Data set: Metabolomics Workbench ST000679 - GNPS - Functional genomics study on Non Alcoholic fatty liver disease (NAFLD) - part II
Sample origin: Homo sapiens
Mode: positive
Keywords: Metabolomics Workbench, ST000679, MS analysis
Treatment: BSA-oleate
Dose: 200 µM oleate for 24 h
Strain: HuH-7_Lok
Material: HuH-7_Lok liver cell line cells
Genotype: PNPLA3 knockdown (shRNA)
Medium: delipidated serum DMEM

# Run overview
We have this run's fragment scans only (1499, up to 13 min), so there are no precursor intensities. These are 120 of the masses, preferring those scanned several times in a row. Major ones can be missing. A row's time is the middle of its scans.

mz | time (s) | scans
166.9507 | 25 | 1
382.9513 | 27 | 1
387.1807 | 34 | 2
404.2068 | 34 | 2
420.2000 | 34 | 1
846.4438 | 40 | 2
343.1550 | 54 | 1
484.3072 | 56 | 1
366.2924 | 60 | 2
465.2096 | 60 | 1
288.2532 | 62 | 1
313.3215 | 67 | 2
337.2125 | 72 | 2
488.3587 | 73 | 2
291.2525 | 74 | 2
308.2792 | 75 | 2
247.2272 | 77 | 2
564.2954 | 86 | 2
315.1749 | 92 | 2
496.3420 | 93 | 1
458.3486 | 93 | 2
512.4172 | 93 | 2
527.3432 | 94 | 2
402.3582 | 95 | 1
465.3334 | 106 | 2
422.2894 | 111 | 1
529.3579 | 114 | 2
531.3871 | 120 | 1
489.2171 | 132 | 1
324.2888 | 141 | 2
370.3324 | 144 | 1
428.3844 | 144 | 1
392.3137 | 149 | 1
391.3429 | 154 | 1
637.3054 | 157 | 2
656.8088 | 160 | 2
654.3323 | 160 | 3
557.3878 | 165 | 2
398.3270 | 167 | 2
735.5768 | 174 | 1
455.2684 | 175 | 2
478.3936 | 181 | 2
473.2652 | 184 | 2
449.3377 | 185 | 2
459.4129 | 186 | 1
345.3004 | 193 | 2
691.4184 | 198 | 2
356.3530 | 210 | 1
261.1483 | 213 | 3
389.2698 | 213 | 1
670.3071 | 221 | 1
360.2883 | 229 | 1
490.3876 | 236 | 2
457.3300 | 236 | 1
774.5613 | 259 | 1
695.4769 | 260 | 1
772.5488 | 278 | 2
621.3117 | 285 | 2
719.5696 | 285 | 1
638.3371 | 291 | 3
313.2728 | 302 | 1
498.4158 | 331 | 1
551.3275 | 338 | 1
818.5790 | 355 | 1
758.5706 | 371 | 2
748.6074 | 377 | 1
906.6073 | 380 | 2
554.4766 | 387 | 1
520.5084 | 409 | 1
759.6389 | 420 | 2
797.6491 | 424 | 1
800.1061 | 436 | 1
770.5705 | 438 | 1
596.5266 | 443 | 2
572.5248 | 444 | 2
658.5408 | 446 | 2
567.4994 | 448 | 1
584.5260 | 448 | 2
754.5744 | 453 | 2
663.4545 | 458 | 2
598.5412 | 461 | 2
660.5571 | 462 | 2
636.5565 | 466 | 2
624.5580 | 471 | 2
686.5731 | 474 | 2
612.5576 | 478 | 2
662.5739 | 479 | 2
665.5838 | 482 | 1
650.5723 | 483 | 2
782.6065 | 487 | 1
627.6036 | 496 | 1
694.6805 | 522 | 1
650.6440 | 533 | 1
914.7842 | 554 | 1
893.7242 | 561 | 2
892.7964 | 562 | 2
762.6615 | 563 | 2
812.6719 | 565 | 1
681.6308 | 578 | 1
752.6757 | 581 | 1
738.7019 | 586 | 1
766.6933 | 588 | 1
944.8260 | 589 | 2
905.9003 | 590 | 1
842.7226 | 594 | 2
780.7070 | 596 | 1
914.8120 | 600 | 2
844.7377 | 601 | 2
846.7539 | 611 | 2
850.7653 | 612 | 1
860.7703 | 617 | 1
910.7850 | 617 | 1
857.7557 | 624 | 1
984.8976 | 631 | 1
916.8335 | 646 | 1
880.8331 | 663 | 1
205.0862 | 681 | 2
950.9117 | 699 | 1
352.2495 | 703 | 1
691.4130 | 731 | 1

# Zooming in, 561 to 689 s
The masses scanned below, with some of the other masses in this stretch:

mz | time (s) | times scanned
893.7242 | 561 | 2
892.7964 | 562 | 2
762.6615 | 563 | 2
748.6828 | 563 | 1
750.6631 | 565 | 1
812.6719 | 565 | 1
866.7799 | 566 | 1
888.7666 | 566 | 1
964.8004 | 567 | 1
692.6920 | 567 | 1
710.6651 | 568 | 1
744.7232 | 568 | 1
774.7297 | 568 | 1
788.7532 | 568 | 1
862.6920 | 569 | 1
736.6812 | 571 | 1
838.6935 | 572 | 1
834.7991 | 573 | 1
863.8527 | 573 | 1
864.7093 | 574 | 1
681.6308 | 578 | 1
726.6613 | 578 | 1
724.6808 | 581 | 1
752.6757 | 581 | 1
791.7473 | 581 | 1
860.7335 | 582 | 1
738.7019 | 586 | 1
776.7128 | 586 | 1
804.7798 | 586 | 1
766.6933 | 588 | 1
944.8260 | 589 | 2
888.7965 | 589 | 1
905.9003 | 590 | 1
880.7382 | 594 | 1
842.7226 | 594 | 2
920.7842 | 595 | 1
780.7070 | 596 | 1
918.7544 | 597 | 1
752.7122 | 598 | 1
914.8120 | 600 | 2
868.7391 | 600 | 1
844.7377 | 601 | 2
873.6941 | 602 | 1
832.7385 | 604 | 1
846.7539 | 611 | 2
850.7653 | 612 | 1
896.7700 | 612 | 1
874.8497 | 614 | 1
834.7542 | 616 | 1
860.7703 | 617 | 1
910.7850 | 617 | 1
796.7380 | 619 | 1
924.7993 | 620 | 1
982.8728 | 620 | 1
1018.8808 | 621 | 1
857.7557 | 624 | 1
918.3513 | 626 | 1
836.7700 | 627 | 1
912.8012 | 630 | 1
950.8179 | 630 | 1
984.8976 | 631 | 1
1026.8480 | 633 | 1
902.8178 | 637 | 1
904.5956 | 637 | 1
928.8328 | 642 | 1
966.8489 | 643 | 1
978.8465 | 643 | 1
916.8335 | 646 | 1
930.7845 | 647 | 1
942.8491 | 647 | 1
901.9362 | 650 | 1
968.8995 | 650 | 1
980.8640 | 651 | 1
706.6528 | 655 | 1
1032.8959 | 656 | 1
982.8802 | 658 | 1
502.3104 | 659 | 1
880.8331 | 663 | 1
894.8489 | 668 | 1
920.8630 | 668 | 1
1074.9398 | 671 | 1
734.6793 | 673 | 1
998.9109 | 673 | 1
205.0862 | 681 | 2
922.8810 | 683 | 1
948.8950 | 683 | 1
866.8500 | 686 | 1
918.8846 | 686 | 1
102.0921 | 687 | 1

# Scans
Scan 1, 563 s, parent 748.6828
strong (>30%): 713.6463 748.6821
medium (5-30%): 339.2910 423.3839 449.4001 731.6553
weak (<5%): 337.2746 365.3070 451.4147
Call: C47H90NO5+; most likely C47H86O5 as [M+NH4]+. No structure assigned. (p = 0.99). Likely class: Glycerolipids.
Peak assignments: 339.2910 C21H39O3+ | 423.3839 C27H51O3+ | 449.4001 C29H53O3+ | 451.4147 C29H55O3+ | 713.6463 C47H85O4+ (H2O + NH3 lost) | 731.6553 C47H87O5+ (NH3 lost) | 748.6821 precursor

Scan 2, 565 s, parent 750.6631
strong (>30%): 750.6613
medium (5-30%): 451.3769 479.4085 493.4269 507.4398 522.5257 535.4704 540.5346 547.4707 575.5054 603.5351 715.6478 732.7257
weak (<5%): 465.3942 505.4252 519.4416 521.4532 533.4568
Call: The ion is C46H88NO6+. (p = 0.99). Likely class: Glycerolipids.
Peak assignments: 451.3769 C28H51O4+ | 465.3942 C29H53O4+ | 479.4085 C30H55O4+ | 493.4269 C31H57O4+ | 505.4252 C32H57O4+ | 507.4398 C32H59O4+ | 519.4416 C33H59O4+ | 522.5257 C34H68NO2+ | 533.4568 C34H61O4+ | 535.4704 C34H63O4+ | 540.5346 C34H70NO3+ | 547.4707 C35H63O4+ | 575.5054 C37H67O4+ | 603.5351 C39H71O4+ | 715.6478 C46H85NO4+• | 750.6613 precursor

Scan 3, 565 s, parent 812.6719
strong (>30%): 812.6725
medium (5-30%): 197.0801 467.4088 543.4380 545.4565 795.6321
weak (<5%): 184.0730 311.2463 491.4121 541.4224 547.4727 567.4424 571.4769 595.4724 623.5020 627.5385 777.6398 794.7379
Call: [M+NH4]+ of TG 48:6, C51H86O6 (rule-based lipid annotation).
Peak assignments: 197.0801 C10H13O4+ | 467.4088 C29H55O4+ | 491.4121 C31H55O4+ | 541.4224 C35H57O4+ | 543.4380 C35H59O4+ | 545.4565 C35H61O4+ | 547.4727 C35H63O4+ | 567.4424 C37H59O4+ | 595.4724 C39H63O4+ | 623.5020 C41H67O4+ | 627.5385 C41H71O4+ | 777.6398 C51H85O5+ (H2O + NH3 lost) | 812.6725 precursor

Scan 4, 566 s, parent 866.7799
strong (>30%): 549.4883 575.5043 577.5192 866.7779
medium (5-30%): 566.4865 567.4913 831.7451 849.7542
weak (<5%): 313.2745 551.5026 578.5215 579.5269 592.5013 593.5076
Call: C53H104NO7+; most likely C53H100O7 as [M+NH4]+. No structure assigned. (p = 0.98).
Peak assignments: 549.4883 C35H65O4+ | 551.5026 C35H67O4+ | 577.5192 C37H69O4+ | 831.7451 C53H99O6+ (H2O + NH3 lost) | 849.7542 C53H101O7+ (NH3 lost) | 866.7779 precursor

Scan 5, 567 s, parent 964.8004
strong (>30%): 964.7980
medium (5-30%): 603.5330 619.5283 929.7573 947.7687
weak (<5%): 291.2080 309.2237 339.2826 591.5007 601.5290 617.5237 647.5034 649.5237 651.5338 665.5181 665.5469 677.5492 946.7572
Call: Ion formula probably C61H106NO7+.
Peak assignments: 309.2237 C22H29O+ | 591.5007 C37H67O5+ | 603.5330 C39H71O4+ | 619.5283 C39H71O5+ | 647.5034 C43H67O4+ | 649.5237 C43H69O4+ | 651.5338 C43H71O4+ | 665.5181 C43H69O5+ | 665.5469 C44H73O4+ | 677.5492 C45H73O4+ | 929.7573 C61H101O6+ (H2O + NH3 lost) | 947.7687 C61H103O7+ (NH3 lost) | 964.7980 precursor

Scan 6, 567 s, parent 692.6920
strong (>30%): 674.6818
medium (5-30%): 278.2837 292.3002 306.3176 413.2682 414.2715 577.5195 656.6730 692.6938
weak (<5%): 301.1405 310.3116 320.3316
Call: [M+H]+ of Cer 45:1;O2, C45H89NO3. (p = 0.97).
Peak assignments: 278.2837 C19H36N+ | 292.3002 C20H38N+ | 306.3176 C21H40N+ | 320.3316 C22H42N+ | 656.6730 C45H86NO+ (2 H2O lost) | 674.6818 C45H88NO2+ (H2O lost) | 692.6938 precursor

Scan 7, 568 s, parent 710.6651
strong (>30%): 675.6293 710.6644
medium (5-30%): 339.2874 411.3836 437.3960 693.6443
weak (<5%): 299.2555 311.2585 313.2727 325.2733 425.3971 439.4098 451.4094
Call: Level 3: DG 18:1_23:0 | C44H84O5 | [M+NH4]+. Double-bond positions are not determined.
Peak assignments: 313.2727 C19H37O3+ | 411.3836 C26H51O3+ | 675.6293 C44H83O4+ (H2O + NH3 lost) | 693.6443 C44H85O5+ (NH3 lost) | 710.6644 precursor

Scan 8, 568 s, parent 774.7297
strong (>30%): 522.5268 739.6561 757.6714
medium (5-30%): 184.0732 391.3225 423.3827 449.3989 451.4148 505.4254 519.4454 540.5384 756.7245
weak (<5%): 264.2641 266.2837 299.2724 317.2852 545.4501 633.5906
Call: Ion formula probably C50H96NO4+. This scan alone may not settle the call.

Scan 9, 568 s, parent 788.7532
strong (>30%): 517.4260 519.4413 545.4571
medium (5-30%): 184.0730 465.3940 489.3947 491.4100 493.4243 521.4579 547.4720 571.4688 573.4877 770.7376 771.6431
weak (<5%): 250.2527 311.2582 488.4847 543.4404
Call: Ion formula probably C51H98NO4+. (p = 0.50).
Peak assignments: 465.3940 C29H53O4+ | 491.4100 C31H55O4+ | 493.4243 C31H57O4+ | 519.4413 C33H59O4+ | 521.4579 C33H61O4+ | 547.4720 C35H63O4+ | 770.7376 C51H96NO3+ (H2O lost)

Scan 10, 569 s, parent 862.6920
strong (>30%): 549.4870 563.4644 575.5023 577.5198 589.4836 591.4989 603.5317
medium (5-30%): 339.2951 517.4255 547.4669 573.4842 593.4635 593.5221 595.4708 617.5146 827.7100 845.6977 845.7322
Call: Ion formula probably C55H92NO6+.
Peak assignments: 517.4255 C33H57O4+ | 549.4870 C35H65O4+ | 563.4644 C35H63O5+ | 575.5023 C37H67O4+ | 577.5198 C37H69O4+ | 589.4836 C37H65O5+ | 591.4989 C37H67O5+ | 593.4635 C35H63NO6+• | 595.4708 C39H63O4+ | 603.5317 C39H71O4+ | 617.5146 C39H69O5+

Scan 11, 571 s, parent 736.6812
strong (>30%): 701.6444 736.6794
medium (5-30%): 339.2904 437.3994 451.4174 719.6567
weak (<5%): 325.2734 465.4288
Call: C46H90NO5+; most likely C46H86O5 as [M+NH4]+. No structure assigned. (p = 0.98).
Peak assignments: 325.2734 C20H37O3+ | 339.2904 C21H39O3+ | 437.3994 C28H53O3+ | 451.4174 C29H55O3+ | 701.6444 C46H85O4+ (H2O + NH3 lost) | 719.6567 C46H87O5+ (NH3 lost) | 736.6794 precursor

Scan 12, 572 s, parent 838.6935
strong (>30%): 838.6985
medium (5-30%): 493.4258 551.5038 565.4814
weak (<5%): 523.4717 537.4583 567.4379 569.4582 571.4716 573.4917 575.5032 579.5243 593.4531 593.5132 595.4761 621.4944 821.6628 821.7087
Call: Lipid: TG 50:7 (C53H88O6, [M+NH4]+).
Peak assignments: 493.4258 C31H57O4+ | 523.4717 C33H63O4+ | 551.5038 C35H67O4+ | 565.4814 C35H65O5+ | 567.4379 C37H59O4+ | 569.4582 C37H61O4+ | 571.4716 C37H63O4+ | 575.5032 C37H67O4+ | 593.5132 C37H69O5+ | 595.4761 C39H63O4+ | 821.6628 C53H89O6+ (NH3 lost) | 838.6985 precursor

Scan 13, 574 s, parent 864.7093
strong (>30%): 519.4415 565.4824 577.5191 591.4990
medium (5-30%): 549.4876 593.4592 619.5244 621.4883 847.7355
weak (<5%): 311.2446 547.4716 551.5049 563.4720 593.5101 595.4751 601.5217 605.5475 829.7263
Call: triacylglycerol; TG 52:8; C55H90O6; [M+NH4]+. Sum composition; the individual chains are not resolved.
Peak assignments: 519.4415 C33H59O4+ | 549.4876 C35H65O4+ | 565.4824 C35H65O5+ | 577.5191 C37H69O4+ | 591.4990 C37H67O5+ | 593.4592 C39H61O4+ | 621.4883 C41H65O4+

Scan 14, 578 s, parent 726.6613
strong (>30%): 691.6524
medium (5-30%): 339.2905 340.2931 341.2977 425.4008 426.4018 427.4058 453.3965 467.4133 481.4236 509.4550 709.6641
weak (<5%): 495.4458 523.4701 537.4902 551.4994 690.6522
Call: The ion is C44H88NO6+. This scan alone may not settle the call. (p = 0.95).
Peak assignments: 339.2905 C21H39O3+ | 425.4008 C27H53O3+ | 453.3965 C28H53O4+ | 481.4236 C30H57O4+ | 509.4550 C32H61O4+ | 523.4701 C33H63O4+ | 537.4902 C34H65O4+

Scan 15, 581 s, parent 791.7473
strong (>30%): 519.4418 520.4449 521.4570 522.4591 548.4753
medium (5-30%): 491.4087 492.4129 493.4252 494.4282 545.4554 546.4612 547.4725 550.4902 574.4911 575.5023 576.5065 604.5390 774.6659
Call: Ion formula probably C51H99O5+.

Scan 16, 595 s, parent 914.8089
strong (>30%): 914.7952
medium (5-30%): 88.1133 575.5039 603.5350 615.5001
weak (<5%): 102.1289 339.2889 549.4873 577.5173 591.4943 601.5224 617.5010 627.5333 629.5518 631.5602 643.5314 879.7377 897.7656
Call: Ion formula probably C58H106NO6+. The selected precursor is its M+2 isotope peak. (p = 0.73)

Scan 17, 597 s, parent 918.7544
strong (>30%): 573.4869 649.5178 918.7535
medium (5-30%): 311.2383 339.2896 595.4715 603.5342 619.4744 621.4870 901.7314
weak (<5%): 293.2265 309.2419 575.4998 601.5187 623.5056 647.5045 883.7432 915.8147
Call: Lipid: TG 56:9 (C59H96O6, [M+NH4]+).
Peak assignments: 293.2265 C22H29+ | 311.2383 C22H31O+ | 339.2896 C21H39O3+ | 573.4869 C37H65O4+ | 595.4715 C39H63O4+ | 601.5187 C39H69O4+ | 603.5342 C39H71O4+ | 619.4744 C41H63O4+ | 621.4870 C41H65O4+ | 647.5045 C43H67O4+ | 649.5178 C43H69O4+ | 901.7314 C59H97O6+ (NH3 lost) | 918.7535 precursor

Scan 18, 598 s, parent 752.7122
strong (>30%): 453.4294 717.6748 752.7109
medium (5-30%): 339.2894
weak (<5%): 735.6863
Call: C47H94NO5+; most likely C47H90O5 as [M+NH4]+. No structure assigned. (p = 1.00).
Peak assignments: 339.2894 C21H39O3+ | 453.4294 C29H57O3+ | 717.6748 C47H89O4+ (H2O + NH3 lost) | 735.6863 C47H91O5+ (NH3 lost) | 752.7109 precursor

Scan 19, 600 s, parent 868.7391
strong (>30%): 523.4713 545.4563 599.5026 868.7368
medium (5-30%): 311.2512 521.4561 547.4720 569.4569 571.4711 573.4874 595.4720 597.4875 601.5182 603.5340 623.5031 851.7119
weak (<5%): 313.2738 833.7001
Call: Lipid: TG 52:6 (C55H94O6, [M+NH4]+).
Peak assignments: 313.2738 C19H37O3+ | 521.4561 C33H61O4+ | 523.4713 C33H63O4+ | 545.4563 C35H61O4+ | 547.4720 C35H63O4+ | 569.4569 C37H61O4+ | 571.4711 C37H63O4+ | 573.4874 C37H65O4+ | 595.4720 C39H63O4+ | 597.4875 C39H65O4+ | 599.5026 C39H67O4+ | 601.5182 C39H69O4+ | 603.5340 C39H71O4+ | 623.5031 C41H67O4+ | 833.7001 C55H93O5+ (H2O + NH3 lost) | 851.7119 C55H95O6+ (NH3 lost) | 868.7368 precursor

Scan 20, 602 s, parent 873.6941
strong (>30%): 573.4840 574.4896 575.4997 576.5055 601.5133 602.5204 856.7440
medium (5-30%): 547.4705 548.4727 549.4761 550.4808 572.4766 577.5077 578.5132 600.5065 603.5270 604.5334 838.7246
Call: Comes out with scan 19, and the two masses fit one molecule, C55H94O6, as [M+NH4]+ there and [M+Na]+ here. So this ion is probably C55H94NaO6+.

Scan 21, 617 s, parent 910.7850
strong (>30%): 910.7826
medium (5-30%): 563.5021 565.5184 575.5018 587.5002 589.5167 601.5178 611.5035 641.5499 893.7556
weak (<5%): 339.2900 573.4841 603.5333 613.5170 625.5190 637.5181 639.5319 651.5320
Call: triacylglycerol; TG 55:6; C58H100O6; [M+NH4]+. Sum composition; the individual chains are not resolved.
Peak assignments: 339.2900 C21H39O3+ | 563.5021 C36H67O4+ | 565.5184 C36H69O4+ | 575.5018 C37H67O4+ | 587.5002 C38H67O4+ | 589.5167 C38H69O4+ | 601.5178 C39H69O4+ | 603.5333 C39H71O4+ | 611.5035 C40H67O4+ | 613.5170 C40H69O4+ | 625.5190 C41H69O4+ | 637.5181 C42H69O4+ | 639.5319 C42H71O4+ | 641.5499 C42H73O4+ | 651.5320 C43H71O4+ | 893.7556 C58H101O6+ (NH3 lost) | 910.7826 precursor

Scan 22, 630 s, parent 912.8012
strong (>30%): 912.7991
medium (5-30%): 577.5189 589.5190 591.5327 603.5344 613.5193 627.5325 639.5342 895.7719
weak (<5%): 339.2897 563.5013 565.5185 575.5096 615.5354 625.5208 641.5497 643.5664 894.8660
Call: Level 3: TG 55:5 | C58H102O6 | [M+NH4]+. Sum composition; the individual chains are not resolved.
Peak assignments: 339.2897 C21H39O3+ | 563.5013 C36H67O4+ | 565.5185 C36H69O4+ | 577.5189 C37H69O4+ | 589.5190 C38H69O4+ | 591.5327 C38H71O4+ | 603.5344 C39H71O4+ | 613.5193 C40H69O4+ | 615.5354 C40H71O4+ | 625.5208 C41H69O4+ | 627.5325 C41H71O4+ | 639.5342 C42H71O4+ | 641.5497 C42H73O4+ | 643.5664 C42H75O4+ | 895.7719 C58H103O6+ (NH3 lost) | 912.7991 precursor

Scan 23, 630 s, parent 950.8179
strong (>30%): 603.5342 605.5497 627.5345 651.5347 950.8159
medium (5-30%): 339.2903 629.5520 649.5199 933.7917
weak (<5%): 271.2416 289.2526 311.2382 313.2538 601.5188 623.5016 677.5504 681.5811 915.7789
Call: [M+NH4]+ of TG 58:7, C61H104O6 (rule-based lipid annotation). Only the total of carbons and double bonds is known.
Peak assignments: 271.2416 C20H31+ | 289.2526 C20H33O+ | 311.2382 C22H31O+ | 313.2538 C22H33O+ | 339.2903 C21H39O3+ | 601.5188 C39H69O4+ | 603.5342 C39H71O4+ | 605.5497 C39H73O4+ | 623.5016 C41H67O4+ | 627.5345 C41H71O4+ | 629.5520 C41H73O4+ | 649.5199 C43H69O4+ | 651.5347 C43H71O4+ | 677.5504 C45H73O4+ | 681.5811 C45H77O4+ | 915.7789 C61H103O5+ (H2O + NH3 lost) | 933.7917 C61H105O6+ (NH3 lost) | 950.8159 precursor

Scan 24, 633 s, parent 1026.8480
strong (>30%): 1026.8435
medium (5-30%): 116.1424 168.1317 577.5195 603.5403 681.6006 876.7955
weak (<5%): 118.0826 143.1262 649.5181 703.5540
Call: Ion formula probably C67H112NO6+. (p = 0.60).
Peak assignments: 577.5195 C37H69O4+ | 649.5181 C43H69O4+ | 703.5540 C46H73NO4+• | 876.7955 C62H102NO+ | 1026.8435 precursor

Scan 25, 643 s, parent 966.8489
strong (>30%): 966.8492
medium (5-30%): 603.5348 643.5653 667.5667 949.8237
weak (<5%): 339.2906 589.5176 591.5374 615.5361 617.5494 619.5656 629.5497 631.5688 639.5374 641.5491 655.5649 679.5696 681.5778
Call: triacylglycerol; TG 59:6; C62H108O6; [M+NH4]+.
Peak assignments: 339.2906 C21H39O3+ | 589.5176 C38H69O4+ | 591.5374 C38H71O4+ | 603.5348 C39H71O4+ | 615.5361 C40H71O4+ | 617.5494 C40H73O4+ | 619.5656 C40H75O4+ | 629.5497 C41H73O4+ | 631.5688 C41H75O4+ | 639.5374 C42H71O4+ | 641.5491 C42H73O4+ | 643.5653 C42H75O4+ | 655.5649 C43H75O4+ | 667.5667 C44H75O4+ | 679.5696 C45H75O4+ | 949.8237 C62H109O6+ (NH3 lost) | 966.8492 precursor

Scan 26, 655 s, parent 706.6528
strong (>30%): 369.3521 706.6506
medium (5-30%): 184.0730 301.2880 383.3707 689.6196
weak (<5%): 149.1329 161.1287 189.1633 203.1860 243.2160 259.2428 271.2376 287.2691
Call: cholesteryl ester; CE 21:3; C48H80O2; [M+NH4]+.
Peak assignments: 301.2880 C22H37+ | 369.3521 C27H45+ | 689.6196 C48H81O2+ (NH3 lost) | 706.6506 precursor

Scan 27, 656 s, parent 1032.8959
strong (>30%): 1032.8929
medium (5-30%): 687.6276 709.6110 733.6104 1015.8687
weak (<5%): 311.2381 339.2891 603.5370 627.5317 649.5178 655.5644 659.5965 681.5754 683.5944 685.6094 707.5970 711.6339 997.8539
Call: Ion formula probably C67H118NO6+.
Peak assignments: 311.2381 C22H31O+ | 339.2891 C21H39O3+ | 603.5370 C39H71O4+ | 627.5317 C41H71O4+ | 649.5178 C43H69O4+ | 655.5644 C43H75O4+ | 659.5965 C43H79O4+ | 683.5944 C45H79O4+ | 685.6094 C45H81O4+ | 687.6276 C45H83O4+ | 709.6110 C47H81O4+ | 733.6104 C49H81O4+ | 997.8539 C67H113O5+ (H2O + NH3 lost) | 1015.8687 C67H115O6+ (NH3 lost) | 1032.8929 precursor

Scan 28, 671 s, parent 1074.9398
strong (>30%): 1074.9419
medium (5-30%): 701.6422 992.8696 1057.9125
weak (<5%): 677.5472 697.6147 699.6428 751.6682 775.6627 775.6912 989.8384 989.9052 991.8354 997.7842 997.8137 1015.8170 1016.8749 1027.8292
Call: Ion formula probably C70H124NO6+. (p = 0.67).
Peak assignments: 677.5472 C45H73O4+ | 697.6147 C46H81O4+ | 699.6428 C50H83O+ | 701.6422 C46H85O4+ | 775.6627 C52H87O4+ | 989.8384 C64H111NO6+• | 992.8696 C64H114NO6+ (C6H10 lost) | 1016.8749 C67H116O6+• | 1057.9125 C70H121O6+ (NH3 lost) | 1074.9419 precursor

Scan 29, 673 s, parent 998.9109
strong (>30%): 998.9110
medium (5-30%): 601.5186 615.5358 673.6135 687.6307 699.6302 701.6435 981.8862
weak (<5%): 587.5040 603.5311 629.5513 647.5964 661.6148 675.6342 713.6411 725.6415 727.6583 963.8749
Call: triacylglycerol; TG 61:4; C64H116O6; [M+NH4]+.
Peak assignments: 587.5040 C38H67O4+ | 601.5186 C39H69O4+ | 615.5358 C40H71O4+ | 629.5513 C41H73O4+ | 647.5964 C42H79O4+ | 661.6148 C43H81O4+ | 673.6135 C44H81O4+ | 687.6307 C45H83O4+ | 699.6302 C46H83O4+ | 701.6435 C46H85O4+ | 713.6411 C47H85O4+ | 725.6415 C48H85O4+ | 727.6583 C48H87O4+ | 963.8749 C64H115O5+ (H2O + NH3 lost) | 981.8862 C64H117O6+ (NH3 lost) | 998.9110 precursor

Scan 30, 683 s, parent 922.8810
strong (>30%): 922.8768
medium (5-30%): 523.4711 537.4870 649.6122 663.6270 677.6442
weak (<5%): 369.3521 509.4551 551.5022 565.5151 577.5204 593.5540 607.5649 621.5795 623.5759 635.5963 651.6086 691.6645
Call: Level 3: TG 55:0 | C58H112O6 | [M+NH4]+.
Peak assignments: 369.3521 C27H45+ | 509.4551 C32H61O4+ | 523.4711 C33H63O4+ | 537.4870 C34H65O4+ | 551.5022 C35H67O4+ | 593.5540 C38H73O4+ | 607.5649 C39H75O4+ | 621.5795 C40H77O4+ | 635.5963 C41H79O4+ | 649.6122 C42H81O4+ | 663.6270 C43H83O4+ | 677.6442 C44H85O4+ | 691.6645 C45H87O4+ | 922.8768 precursor

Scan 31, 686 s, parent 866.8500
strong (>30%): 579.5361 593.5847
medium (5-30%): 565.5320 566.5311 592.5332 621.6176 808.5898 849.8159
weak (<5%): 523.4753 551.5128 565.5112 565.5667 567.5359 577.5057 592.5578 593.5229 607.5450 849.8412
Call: Ion formula probably C55H112NO5+.

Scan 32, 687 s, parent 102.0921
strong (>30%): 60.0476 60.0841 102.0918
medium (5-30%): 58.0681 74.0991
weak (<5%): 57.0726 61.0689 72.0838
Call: Ion formula probably C5H12NO+.

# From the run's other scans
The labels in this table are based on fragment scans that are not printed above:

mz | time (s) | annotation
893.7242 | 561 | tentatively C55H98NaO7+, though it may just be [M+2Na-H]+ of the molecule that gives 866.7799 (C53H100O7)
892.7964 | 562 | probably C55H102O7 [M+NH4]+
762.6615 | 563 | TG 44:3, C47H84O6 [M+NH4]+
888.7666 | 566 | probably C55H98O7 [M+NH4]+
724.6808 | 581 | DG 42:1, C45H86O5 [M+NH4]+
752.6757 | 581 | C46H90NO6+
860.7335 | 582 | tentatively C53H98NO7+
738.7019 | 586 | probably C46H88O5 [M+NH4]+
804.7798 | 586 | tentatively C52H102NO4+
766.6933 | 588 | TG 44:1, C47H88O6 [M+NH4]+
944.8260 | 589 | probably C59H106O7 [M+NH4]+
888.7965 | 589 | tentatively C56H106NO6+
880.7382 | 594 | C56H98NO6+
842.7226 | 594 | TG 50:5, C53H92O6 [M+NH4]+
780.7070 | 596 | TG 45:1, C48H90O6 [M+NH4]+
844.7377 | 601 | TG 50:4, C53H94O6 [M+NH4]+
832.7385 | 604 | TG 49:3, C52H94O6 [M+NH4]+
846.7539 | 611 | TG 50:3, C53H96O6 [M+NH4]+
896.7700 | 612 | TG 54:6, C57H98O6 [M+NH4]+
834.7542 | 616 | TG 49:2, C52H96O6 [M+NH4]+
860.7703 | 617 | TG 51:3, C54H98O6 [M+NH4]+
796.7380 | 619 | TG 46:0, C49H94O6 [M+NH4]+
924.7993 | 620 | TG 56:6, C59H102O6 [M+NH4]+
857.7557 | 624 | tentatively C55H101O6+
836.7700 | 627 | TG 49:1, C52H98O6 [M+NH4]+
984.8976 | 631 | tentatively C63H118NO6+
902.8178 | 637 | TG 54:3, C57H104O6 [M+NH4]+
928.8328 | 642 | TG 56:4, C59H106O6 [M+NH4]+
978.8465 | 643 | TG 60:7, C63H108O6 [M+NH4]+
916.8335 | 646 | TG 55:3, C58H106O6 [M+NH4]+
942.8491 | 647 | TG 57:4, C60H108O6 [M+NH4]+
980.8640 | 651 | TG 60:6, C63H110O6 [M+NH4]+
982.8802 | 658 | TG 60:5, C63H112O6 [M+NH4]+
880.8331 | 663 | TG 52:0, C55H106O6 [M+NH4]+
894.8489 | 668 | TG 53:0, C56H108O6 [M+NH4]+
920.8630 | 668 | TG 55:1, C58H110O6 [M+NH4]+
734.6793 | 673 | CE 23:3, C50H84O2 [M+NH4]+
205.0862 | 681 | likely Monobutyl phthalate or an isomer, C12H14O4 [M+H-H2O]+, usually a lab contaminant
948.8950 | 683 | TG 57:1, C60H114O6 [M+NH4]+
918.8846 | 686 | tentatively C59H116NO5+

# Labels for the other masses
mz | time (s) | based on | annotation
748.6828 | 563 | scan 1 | probably C47H86O5 [M+NH4]+
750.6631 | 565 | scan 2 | C46H88NO6+
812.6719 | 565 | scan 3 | TG 48:6, C51H86O6 [M+NH4]+
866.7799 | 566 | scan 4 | probably C53H100O7 [M+NH4]+
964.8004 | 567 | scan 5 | tentatively C61H106NO7+
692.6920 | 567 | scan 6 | Cer 45:1;O2, C45H89NO3 [M+H]+
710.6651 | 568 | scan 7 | DG 18:1_23:0, C44H84O5 [M+NH4]+
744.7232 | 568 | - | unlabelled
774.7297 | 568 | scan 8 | tentatively C50H96NO4+
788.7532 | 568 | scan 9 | tentatively C51H98NO4+
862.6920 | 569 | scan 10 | tentatively C55H92NO6+
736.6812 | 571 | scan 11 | probably C46H86O5 [M+NH4]+
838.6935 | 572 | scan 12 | TG 50:7, C53H88O6 [M+NH4]+
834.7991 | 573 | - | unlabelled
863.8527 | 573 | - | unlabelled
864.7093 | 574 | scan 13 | TG 52:8, C55H90O6 [M+NH4]+
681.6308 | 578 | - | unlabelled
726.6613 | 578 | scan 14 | probably C44H88NO6+
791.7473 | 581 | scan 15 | tentatively C51H99O5+
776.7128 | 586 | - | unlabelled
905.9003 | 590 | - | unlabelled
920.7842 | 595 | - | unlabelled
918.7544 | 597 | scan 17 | TG 56:9, C59H96O6 [M+NH4]+
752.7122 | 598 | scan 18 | probably C47H90O5 [M+NH4]+
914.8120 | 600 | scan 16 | perhaps an isotope peak of C58H106NO6+
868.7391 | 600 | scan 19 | TG 52:6, C55H94O6 [M+NH4]+
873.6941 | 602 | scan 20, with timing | probably [M+Na]+ of the molecule that gives 868.7391 (TG 52:6)
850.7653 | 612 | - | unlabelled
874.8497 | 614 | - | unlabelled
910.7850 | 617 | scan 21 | TG 55:6, C58H100O6 [M+NH4]+
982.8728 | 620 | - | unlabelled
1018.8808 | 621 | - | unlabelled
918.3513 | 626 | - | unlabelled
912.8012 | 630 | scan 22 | TG 55:5, C58H102O6 [M+NH4]+
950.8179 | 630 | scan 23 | TG 58:7, C61H104O6 [M+NH4]+
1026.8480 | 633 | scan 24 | tentatively C67H112NO6+
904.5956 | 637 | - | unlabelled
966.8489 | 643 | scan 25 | TG 59:6, C62H108O6 [M+NH4]+
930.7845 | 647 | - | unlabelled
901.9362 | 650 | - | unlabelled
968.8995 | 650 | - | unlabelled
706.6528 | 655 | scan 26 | CE 21:3, C48H80O2 [M+NH4]+
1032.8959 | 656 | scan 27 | tentatively C67H118NO6+
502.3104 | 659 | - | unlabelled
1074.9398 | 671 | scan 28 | tentatively C70H124NO6+
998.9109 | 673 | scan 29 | TG 61:4, C64H116O6 [M+NH4]+
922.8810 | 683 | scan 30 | TG 55:0, C58H112O6 [M+NH4]+
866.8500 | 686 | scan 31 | tentatively C55H112NO5+
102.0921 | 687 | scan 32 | tentatively C5H12NO+

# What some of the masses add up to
- At 600 s, 2 masses probably come from one molecule, TG 52:6 (C55H94O6): 868.7391 [M+NH4]+ and 873.6941 [M+Na]+.